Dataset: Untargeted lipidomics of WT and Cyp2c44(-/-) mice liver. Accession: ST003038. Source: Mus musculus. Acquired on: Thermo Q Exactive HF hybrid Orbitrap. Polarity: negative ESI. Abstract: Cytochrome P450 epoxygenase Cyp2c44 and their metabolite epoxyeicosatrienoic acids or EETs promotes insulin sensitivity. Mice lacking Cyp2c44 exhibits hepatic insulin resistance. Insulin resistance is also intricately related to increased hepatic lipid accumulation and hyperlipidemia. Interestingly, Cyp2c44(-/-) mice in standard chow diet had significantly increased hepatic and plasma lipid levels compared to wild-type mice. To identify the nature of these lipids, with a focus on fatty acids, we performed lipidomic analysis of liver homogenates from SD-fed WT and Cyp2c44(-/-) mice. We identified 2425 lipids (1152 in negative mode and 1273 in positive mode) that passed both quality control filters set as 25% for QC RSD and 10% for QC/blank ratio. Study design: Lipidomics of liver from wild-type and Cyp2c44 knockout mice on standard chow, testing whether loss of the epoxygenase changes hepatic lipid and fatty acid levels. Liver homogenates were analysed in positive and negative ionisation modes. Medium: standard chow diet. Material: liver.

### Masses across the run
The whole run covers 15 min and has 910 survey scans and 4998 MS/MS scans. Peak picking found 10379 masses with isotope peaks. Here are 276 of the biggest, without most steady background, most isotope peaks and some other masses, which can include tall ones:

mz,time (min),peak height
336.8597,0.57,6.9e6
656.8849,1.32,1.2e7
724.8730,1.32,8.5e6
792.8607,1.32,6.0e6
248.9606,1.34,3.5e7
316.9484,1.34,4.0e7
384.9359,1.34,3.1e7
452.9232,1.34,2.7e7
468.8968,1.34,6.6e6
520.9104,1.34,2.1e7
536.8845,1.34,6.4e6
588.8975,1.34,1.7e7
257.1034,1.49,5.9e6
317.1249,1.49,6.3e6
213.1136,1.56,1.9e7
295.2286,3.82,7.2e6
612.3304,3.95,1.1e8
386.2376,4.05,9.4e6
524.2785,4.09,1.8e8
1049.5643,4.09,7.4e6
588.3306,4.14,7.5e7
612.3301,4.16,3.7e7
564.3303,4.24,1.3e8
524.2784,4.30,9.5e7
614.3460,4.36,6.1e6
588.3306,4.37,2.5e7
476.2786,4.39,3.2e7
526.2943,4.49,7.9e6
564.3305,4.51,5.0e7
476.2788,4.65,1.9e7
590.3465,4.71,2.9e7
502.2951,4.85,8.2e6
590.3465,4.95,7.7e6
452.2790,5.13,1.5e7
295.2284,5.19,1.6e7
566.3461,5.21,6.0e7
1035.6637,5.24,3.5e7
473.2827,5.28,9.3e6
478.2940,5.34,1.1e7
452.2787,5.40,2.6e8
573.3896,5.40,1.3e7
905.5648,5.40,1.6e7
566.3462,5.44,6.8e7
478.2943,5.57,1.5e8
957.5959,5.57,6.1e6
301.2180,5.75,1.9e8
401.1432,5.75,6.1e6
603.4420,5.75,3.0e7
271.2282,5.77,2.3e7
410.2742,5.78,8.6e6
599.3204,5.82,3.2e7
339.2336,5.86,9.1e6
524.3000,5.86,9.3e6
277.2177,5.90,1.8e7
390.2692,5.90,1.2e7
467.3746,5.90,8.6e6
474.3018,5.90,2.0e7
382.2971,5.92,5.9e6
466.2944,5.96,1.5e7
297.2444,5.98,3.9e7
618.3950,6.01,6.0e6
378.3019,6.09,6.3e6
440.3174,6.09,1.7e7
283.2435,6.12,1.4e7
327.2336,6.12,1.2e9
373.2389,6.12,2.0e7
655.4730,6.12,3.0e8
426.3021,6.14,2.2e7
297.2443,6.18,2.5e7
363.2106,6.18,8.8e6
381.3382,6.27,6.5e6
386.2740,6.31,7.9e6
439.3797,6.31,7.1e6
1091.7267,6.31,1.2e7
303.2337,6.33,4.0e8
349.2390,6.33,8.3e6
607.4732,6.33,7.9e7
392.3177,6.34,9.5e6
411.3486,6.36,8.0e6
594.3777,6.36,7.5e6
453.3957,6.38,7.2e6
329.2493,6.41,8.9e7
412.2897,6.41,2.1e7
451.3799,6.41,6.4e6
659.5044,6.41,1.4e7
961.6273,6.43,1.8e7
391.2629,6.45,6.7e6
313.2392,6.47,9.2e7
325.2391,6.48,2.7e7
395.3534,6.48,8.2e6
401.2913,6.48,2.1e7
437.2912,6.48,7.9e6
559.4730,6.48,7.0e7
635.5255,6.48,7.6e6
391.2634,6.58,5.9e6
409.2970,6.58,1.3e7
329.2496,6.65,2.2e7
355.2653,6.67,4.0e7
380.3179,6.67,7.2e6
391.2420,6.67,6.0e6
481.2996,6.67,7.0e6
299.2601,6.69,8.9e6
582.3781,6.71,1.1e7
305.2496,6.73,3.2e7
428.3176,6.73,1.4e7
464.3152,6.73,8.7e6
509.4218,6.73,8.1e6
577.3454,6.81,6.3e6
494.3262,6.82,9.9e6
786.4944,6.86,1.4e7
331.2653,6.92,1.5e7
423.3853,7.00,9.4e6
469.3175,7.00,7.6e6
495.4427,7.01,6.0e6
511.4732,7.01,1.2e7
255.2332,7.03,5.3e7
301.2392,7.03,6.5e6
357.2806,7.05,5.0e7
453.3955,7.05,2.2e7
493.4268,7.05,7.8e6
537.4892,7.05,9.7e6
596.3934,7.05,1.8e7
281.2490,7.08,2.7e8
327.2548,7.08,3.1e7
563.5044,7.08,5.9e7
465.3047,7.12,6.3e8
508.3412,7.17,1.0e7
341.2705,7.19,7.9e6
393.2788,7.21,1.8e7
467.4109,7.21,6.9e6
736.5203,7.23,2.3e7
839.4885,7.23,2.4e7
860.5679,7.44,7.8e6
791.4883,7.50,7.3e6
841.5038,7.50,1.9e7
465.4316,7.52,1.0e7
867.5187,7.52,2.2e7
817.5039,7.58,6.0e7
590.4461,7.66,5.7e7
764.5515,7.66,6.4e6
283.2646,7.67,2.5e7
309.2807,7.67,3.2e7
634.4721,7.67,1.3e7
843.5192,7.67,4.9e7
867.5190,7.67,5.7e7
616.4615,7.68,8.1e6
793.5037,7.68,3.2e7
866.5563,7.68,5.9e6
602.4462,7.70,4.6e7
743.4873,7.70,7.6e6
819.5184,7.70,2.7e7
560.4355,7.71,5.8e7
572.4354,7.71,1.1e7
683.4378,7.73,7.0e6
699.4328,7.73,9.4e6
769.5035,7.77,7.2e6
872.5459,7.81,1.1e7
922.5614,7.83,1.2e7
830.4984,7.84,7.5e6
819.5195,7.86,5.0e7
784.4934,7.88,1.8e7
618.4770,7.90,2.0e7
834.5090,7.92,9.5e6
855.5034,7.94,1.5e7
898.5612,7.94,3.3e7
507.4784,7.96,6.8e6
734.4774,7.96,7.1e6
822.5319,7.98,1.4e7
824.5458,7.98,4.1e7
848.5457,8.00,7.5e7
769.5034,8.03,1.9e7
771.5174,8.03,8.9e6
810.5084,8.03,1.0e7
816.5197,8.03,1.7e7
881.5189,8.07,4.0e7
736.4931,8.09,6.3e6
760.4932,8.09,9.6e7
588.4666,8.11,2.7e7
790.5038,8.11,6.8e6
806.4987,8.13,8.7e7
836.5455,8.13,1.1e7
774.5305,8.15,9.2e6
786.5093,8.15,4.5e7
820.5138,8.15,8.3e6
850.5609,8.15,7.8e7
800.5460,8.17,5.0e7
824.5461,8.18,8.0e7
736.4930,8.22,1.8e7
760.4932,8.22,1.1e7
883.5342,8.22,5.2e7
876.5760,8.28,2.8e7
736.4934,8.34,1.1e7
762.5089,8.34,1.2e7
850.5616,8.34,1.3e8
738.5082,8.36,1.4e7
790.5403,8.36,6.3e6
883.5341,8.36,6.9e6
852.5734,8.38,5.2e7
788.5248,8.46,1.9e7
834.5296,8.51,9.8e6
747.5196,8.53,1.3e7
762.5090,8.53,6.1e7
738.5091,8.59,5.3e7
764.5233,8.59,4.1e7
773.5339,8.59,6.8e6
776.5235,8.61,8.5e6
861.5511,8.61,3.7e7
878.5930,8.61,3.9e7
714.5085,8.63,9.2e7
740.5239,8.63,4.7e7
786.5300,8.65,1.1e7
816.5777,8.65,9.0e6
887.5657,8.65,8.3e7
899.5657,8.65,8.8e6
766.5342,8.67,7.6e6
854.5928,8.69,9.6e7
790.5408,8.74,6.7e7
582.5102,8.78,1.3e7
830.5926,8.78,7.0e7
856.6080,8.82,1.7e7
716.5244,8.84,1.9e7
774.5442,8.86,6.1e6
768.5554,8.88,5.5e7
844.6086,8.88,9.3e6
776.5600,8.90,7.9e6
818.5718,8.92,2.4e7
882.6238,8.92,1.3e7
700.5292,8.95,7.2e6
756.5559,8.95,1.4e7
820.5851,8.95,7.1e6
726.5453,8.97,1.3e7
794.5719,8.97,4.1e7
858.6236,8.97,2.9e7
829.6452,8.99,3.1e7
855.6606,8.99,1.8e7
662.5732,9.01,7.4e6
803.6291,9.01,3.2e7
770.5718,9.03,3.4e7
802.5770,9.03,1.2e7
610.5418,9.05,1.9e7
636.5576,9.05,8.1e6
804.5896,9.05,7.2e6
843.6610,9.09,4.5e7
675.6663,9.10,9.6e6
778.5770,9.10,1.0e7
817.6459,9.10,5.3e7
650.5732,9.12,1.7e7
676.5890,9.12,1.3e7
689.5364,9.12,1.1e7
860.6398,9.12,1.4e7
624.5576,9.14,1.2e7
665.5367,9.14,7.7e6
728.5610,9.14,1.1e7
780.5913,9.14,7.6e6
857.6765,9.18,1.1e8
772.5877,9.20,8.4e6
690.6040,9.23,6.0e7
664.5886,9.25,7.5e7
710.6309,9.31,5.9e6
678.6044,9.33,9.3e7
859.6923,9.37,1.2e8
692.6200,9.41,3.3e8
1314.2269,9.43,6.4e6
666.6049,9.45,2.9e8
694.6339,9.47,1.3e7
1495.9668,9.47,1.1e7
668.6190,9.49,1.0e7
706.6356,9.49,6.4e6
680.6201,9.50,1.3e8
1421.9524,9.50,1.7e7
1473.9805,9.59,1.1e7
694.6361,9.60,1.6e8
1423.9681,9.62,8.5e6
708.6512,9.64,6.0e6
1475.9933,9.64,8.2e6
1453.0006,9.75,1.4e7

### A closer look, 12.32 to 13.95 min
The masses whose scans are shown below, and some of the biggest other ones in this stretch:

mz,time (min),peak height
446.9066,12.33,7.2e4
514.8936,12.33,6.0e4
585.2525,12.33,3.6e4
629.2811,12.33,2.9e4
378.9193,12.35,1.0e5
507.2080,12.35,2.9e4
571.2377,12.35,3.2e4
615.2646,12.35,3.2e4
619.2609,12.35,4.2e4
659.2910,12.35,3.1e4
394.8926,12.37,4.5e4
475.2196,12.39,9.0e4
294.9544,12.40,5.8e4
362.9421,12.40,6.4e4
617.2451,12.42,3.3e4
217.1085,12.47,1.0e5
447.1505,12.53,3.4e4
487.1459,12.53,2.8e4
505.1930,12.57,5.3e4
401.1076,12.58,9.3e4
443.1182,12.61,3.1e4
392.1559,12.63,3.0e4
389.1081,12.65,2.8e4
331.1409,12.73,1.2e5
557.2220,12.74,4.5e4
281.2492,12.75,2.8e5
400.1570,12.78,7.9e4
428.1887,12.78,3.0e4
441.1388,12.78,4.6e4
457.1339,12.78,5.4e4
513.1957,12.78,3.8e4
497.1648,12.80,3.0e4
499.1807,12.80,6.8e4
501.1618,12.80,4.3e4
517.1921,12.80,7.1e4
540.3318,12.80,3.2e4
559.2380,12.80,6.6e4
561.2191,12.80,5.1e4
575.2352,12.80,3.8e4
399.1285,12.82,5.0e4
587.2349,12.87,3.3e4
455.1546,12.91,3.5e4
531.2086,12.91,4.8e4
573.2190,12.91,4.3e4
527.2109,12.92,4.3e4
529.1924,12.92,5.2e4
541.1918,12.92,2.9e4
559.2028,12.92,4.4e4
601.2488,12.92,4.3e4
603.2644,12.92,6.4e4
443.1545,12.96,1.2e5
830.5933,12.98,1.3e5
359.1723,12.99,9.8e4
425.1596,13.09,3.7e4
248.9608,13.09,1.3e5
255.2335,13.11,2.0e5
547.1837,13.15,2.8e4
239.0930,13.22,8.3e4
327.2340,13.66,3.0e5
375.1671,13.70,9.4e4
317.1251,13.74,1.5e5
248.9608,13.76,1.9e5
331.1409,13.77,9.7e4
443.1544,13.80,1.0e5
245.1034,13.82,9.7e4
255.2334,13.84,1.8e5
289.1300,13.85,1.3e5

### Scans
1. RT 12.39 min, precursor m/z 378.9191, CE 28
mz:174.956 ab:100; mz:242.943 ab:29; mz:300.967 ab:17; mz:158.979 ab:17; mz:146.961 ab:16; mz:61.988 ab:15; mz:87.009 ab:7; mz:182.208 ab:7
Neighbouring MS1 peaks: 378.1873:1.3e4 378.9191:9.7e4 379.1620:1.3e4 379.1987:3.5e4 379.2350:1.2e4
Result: Reads as inorganic or metal-containing ion. Estimated probability 0.80. The spectrum may be mixed.

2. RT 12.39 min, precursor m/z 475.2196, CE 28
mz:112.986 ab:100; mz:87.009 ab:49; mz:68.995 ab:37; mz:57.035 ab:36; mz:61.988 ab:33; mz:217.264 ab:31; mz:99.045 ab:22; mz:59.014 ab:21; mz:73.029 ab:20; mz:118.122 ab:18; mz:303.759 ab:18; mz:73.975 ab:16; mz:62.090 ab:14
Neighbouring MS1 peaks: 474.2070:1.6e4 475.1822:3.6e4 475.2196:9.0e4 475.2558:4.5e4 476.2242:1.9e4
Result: Low-mass fragments fit 99.045 C5H7O2-, 87.009 C3H3O3-, 73.029 C3H5O2-, 59.014 C2H3O2-, 57.035 C3H5O-. The spectrum may be mixed.

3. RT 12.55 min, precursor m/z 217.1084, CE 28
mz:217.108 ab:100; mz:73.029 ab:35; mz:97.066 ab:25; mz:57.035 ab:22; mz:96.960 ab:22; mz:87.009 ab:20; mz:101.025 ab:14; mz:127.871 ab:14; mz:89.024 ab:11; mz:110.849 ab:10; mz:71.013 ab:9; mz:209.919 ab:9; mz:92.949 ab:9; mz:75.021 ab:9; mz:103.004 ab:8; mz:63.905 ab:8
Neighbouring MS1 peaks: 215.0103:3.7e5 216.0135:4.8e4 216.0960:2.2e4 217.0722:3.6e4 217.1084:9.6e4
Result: Best ion formula, uncertain: C10H17O5-. This spectrum alone may not be enough to confirm it. Estimated probability 0.84.
Peak formulas, by exact mass:
  m/z 57.035 C3H5O- loss of C7H12O4
  m/z 71.013 C3H3O2- loss of C7H14O3
  m/z 73.029 C3H5O2- loss of C7H12O3
  m/z 87.009 C3H3O3- loss of C7H14O2
  m/z 89.024 C3H5O3- loss of C7H12O2
  m/z 97.066 C6H9O- loss of C4H8O4
  m/z 101.025 C4H5O3- loss of C6H12O2
  m/z 103.004 C3H3O4- loss of C7H14O
  m/z 217.108 precursor

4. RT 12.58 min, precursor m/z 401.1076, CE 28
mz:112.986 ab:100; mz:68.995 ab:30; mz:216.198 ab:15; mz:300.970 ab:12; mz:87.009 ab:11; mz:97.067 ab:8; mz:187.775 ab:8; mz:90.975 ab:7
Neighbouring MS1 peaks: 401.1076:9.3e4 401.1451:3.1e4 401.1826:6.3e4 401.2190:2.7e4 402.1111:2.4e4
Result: Best ion formula, uncertain: C15H20F3O9-. Another ion of the same compound would help confirm this. Estimated probability 0.64. The spectrum may be mixed.
Peak formulas, by exact mass:
  m/z 87.009 C3H3O3-
  m/z 97.067 C6H9O-
  m/z 112.986 C2F3O2-

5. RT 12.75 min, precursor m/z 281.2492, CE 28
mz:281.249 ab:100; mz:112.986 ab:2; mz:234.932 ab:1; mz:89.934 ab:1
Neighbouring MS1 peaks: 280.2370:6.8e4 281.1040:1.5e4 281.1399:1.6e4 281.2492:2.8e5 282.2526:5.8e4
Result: Composition C18H33O2-; not identified further.

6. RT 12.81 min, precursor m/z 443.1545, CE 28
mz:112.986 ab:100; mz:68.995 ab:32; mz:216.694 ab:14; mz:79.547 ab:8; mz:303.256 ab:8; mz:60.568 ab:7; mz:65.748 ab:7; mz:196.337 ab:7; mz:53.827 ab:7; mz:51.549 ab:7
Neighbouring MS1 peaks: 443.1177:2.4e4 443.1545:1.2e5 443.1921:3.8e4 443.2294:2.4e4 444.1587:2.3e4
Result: Best ion formula, uncertain: C18H28NaO11-. Another ion of the same compound would help confirm this. Estimated probability 0.65.
Peak formulas, by exact mass:
  m/z 68.995 CH2NaO2-
  m/z 112.986 C2H2NaO4-

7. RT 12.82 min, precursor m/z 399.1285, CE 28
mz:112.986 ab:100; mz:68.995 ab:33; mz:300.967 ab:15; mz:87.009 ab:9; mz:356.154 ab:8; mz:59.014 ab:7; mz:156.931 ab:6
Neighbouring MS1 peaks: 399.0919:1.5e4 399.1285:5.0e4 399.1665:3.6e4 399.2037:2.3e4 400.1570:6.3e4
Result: Low-mass fragments fit 87.009 C3H3O3-, 59.014 C2H3O2-. The spectrum may be mixed.

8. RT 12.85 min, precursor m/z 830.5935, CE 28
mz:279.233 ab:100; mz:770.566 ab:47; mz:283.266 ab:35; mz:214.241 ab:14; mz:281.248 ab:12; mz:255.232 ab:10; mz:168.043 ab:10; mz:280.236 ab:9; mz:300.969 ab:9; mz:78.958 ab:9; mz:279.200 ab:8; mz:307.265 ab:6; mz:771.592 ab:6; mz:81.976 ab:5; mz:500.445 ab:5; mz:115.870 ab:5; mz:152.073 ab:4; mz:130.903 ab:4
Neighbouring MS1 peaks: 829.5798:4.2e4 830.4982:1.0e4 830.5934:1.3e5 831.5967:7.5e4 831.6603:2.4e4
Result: Likely formula C44H84NO8P ([M+HCOO]-, ion C45H85NO10P-). Estimated probability 0.96.
Peak formulas, by exact mass:
  m/z 78.958 O3P-
  m/z 168.043 C4H11NO4P-
  m/z 279.233 C18H31O2-
  m/z 281.248 C18H33O2-
  m/z 307.265 C20H35O2-
  m/z 771.592 C44H84O8P- loss of CHNO2

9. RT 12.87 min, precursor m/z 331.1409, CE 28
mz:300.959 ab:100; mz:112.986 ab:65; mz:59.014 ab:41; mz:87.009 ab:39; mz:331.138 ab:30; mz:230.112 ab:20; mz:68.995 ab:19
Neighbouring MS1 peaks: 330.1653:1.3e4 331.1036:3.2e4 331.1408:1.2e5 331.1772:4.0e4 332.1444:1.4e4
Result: Best ion formula, uncertain: C15H23O8-. This scan alone may not settle the call.

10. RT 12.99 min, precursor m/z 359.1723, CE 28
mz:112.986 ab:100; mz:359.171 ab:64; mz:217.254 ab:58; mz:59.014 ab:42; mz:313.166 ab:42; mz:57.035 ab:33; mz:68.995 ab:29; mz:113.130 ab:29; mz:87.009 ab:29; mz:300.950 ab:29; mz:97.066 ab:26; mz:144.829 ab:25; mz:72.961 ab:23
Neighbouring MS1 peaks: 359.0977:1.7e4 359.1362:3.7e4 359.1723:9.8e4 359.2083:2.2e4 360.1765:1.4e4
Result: Losses from the precursor: CH2O2 to 313.166. Low-mass fragments fit 97.066 C6H9O-, 87.009 C3H3O3-, 59.014 C2H3O2-, 57.035 C3H5O-.

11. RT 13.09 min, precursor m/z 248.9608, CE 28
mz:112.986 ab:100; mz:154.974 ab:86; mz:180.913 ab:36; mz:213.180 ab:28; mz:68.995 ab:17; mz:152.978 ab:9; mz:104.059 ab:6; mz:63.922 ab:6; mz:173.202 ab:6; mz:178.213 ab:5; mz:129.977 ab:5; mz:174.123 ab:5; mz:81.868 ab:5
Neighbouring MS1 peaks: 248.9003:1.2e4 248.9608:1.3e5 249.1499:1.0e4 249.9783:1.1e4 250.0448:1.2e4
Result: Reads as inorganic or metal-containing ion. Estimated probability 0.80.

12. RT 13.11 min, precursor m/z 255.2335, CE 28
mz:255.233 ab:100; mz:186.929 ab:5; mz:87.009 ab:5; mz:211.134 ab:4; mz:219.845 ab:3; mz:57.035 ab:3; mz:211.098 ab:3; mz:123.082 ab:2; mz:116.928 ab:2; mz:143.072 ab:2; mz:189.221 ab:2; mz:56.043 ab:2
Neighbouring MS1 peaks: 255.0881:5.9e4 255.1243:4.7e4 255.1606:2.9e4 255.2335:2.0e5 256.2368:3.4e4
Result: Best ion formula, uncertain: C16H31O2-. Possibly formed in the source.

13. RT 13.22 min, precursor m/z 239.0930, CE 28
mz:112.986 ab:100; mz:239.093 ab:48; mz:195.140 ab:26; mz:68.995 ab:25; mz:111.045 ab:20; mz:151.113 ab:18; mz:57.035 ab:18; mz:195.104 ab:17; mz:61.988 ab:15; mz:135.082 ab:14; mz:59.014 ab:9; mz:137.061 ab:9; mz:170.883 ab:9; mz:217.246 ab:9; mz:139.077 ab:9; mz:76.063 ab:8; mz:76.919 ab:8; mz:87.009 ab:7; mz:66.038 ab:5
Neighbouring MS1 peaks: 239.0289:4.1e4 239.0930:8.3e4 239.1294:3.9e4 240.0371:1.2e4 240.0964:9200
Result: Composition C12H15O5-; not identified further. Another ion of the same compound would help confirm this. The spectrum may be mixed.

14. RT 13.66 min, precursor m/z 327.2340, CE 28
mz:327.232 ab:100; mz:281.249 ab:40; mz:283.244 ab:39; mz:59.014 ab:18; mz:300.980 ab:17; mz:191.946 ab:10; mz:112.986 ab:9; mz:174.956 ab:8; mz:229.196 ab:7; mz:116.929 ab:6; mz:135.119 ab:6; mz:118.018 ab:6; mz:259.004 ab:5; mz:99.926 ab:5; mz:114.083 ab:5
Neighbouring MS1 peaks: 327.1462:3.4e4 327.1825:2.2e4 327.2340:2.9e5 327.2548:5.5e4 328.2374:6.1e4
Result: Composition C22H31O2-; not identified further. This scan alone may not settle the call.

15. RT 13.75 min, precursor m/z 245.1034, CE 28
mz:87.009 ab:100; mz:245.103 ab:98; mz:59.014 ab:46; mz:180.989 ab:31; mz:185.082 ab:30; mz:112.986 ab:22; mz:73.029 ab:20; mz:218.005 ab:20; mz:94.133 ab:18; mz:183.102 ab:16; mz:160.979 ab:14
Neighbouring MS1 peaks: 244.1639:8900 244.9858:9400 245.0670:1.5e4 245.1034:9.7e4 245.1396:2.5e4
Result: Best ion formula, uncertain: C11H17O6-. This scan alone may not settle the call. Estimated probability 0.89.
Peak formulas, by exact mass:
  m/z 59.014 C2H3O2- loss of C9H14O4
  m/z 73.029 C3H5O2- loss of C8H12O4
  m/z 87.009 C3H3O3- loss of C8H14O3
  m/z 183.102 C10H15O3- loss of CH2O3
  m/z 185.082 C9H13O4- loss of C2H4O2
  m/z 245.103 precursor

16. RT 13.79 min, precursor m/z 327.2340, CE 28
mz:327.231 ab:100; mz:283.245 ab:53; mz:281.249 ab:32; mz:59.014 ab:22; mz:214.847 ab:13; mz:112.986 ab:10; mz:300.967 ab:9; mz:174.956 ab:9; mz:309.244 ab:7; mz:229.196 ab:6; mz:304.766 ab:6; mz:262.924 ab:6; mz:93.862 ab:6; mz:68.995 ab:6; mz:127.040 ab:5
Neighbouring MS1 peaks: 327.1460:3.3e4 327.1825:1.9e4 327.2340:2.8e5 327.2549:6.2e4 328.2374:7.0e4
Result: Losses from the precursor: CO2 to 283.245. Low-mass fragments fit 59.014 C2H3O2-.

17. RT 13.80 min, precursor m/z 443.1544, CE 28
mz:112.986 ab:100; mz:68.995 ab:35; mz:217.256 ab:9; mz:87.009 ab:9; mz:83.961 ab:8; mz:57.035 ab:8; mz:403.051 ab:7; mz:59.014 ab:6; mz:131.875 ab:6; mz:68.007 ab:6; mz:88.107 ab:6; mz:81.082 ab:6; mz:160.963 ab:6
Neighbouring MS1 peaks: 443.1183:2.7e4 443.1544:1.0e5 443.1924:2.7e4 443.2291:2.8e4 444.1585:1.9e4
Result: Low-mass fragments fit 87.009 C3H3O3-, 59.014 C2H3O2-, 57.035 C3H5O-.

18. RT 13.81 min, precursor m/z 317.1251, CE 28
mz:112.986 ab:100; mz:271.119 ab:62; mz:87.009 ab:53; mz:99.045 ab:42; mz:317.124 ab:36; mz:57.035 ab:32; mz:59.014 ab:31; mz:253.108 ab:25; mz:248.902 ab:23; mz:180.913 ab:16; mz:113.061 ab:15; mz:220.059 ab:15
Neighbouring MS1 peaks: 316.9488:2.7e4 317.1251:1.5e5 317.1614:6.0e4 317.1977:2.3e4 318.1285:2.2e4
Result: Best ion formula, uncertain: C14H21O8-. Another ion of the same compound would help confirm this. Estimated probability 0.90.
Peak formulas, by exact mass:
  m/z 57.035 C3H5O-
  m/z 59.014 C2H3O2-
  m/z 87.009 C3H3O3-
  m/z 99.045 C5H7O2-
  m/z 113.061 C6H9O2-
  m/z 253.108 C13H17O5- loss of CH2O2 + H2O
  m/z 271.119 C13H19O6- loss of CH2O2
  m/z 317.124 precursor

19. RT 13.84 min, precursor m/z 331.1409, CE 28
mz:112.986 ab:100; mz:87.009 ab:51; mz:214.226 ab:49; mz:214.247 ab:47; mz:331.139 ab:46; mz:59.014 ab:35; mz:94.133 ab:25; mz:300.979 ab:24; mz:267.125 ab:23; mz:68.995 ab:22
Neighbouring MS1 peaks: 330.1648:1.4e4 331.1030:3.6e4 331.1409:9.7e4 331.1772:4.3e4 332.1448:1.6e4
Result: Best ion formula, uncertain: C15H23O8-. Another ion of the same compound would help confirm this. Much of the strong signal is not assigned to this ion. The spectrum may be mixed.

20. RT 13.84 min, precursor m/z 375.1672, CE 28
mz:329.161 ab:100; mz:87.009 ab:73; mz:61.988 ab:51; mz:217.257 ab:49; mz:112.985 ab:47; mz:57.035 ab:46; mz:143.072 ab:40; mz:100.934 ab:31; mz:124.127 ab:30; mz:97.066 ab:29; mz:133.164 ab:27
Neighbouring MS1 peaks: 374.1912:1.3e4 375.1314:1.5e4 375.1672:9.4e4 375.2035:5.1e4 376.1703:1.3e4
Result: Best ion formula, uncertain: C17H27O9-. This scan alone may not settle the call. Estimated probability 0.78. The spectrum may be mixed.
Peak formulas, by exact mass:
  m/z 57.035 C3H5O-
  m/z 87.009 C3H3O3-
  m/z 97.066 C6H9O-
  m/z 143.072 C7H11O3-
  m/z 329.161 C16H25O7- loss of CH2O2

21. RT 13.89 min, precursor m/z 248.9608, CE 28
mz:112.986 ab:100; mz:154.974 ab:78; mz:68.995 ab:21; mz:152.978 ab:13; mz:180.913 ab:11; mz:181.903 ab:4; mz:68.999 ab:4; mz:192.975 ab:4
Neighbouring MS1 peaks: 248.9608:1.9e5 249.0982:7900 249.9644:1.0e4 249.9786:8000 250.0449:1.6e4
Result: Reads as inorganic or metal-containing ion. Estimated probability 0.80.

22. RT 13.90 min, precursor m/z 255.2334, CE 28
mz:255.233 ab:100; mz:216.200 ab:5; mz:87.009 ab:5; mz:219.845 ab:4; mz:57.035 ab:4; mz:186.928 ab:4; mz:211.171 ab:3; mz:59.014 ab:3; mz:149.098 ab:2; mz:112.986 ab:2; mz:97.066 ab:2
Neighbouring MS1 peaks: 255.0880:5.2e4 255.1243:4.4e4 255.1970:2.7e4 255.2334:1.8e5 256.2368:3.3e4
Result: Best ion formula, uncertain: C16H31O2-. Possibly formed in the source.

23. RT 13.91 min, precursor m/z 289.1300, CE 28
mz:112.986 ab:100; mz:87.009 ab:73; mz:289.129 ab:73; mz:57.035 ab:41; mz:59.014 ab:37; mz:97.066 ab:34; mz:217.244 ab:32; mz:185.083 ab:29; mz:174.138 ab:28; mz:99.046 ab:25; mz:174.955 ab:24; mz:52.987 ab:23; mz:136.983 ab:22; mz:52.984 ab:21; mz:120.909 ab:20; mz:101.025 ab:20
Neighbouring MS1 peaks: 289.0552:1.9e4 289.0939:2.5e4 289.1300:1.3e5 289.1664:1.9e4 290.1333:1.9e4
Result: Best ion formula, uncertain: C13H21O7-. Another ion of the same compound would help confirm this.

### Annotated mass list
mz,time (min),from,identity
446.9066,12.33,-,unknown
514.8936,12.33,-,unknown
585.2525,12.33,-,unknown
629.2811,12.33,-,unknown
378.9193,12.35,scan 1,probably an inorganic or metal-containing ion
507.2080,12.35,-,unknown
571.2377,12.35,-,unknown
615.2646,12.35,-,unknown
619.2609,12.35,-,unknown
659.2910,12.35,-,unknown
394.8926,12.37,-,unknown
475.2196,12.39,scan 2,unknown
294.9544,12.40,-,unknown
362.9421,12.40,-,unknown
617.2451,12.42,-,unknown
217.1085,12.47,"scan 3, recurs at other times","tentatively C10H17O5- (perhaps background, or a peak's tail)"
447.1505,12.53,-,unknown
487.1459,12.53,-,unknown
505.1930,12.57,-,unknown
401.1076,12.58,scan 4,tentatively C15H20F3O9- (the spectrum may be mixed)
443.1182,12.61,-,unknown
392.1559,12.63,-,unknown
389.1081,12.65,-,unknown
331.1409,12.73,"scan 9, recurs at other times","tentatively C15H23O8- (perhaps background, or a peak's tail)"
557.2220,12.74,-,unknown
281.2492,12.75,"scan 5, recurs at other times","probably C18H33O2- (perhaps background, or a peak's tail)"
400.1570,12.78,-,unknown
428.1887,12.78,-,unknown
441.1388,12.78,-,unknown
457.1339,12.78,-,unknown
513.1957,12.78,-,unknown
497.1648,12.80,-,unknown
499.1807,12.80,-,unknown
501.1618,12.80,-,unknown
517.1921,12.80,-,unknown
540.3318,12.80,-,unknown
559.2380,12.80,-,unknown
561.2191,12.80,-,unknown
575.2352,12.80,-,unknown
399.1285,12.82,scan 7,unknown
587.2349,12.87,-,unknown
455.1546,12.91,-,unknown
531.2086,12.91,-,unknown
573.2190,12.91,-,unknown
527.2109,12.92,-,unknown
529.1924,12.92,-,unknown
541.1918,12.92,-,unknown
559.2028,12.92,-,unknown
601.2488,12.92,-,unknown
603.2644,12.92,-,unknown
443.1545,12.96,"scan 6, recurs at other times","tentatively C18H28NaO11- (perhaps background, or a peak's tail)"
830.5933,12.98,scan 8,probably C44H84NO8P [M+HCOO]-
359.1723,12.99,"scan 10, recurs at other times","unknown (perhaps background, or a peak's tail)"
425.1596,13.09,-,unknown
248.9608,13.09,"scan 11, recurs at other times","probably an inorganic or metal-containing ion (perhaps background, or a peak's tail)"
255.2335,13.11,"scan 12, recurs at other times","tentatively C16H31O2- (perhaps background, or a peak's tail)"
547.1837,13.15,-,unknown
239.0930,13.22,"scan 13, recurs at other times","probably C12H15O5- (the spectrum may be mixed) (perhaps background, or a peak's tail)"
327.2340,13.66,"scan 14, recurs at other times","probably C22H31O2- (perhaps background, or a peak's tail)"
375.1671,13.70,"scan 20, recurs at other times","tentatively C17H27O9- (the spectrum may be mixed) (perhaps background, or a peak's tail)"
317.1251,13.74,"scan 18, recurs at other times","tentatively C14H21O8- (perhaps background, or a peak's tail)"
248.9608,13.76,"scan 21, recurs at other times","probably an inorganic or metal-containing ion (perhaps background, or a peak's tail)"
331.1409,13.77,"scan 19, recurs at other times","tentatively C15H23O8- (the spectrum may be mixed) (perhaps background, or a peak's tail)"
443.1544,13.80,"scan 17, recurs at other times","unknown (perhaps background, or a peak's tail)"
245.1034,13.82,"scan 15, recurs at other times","tentatively C11H17O6- (perhaps background, or a peak's tail)"
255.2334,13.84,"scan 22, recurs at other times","tentatively C16H31O2- (perhaps background, or a peak's tail)"
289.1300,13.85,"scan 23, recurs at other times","tentatively C13H21O7- (perhaps background, or a peak's tail)"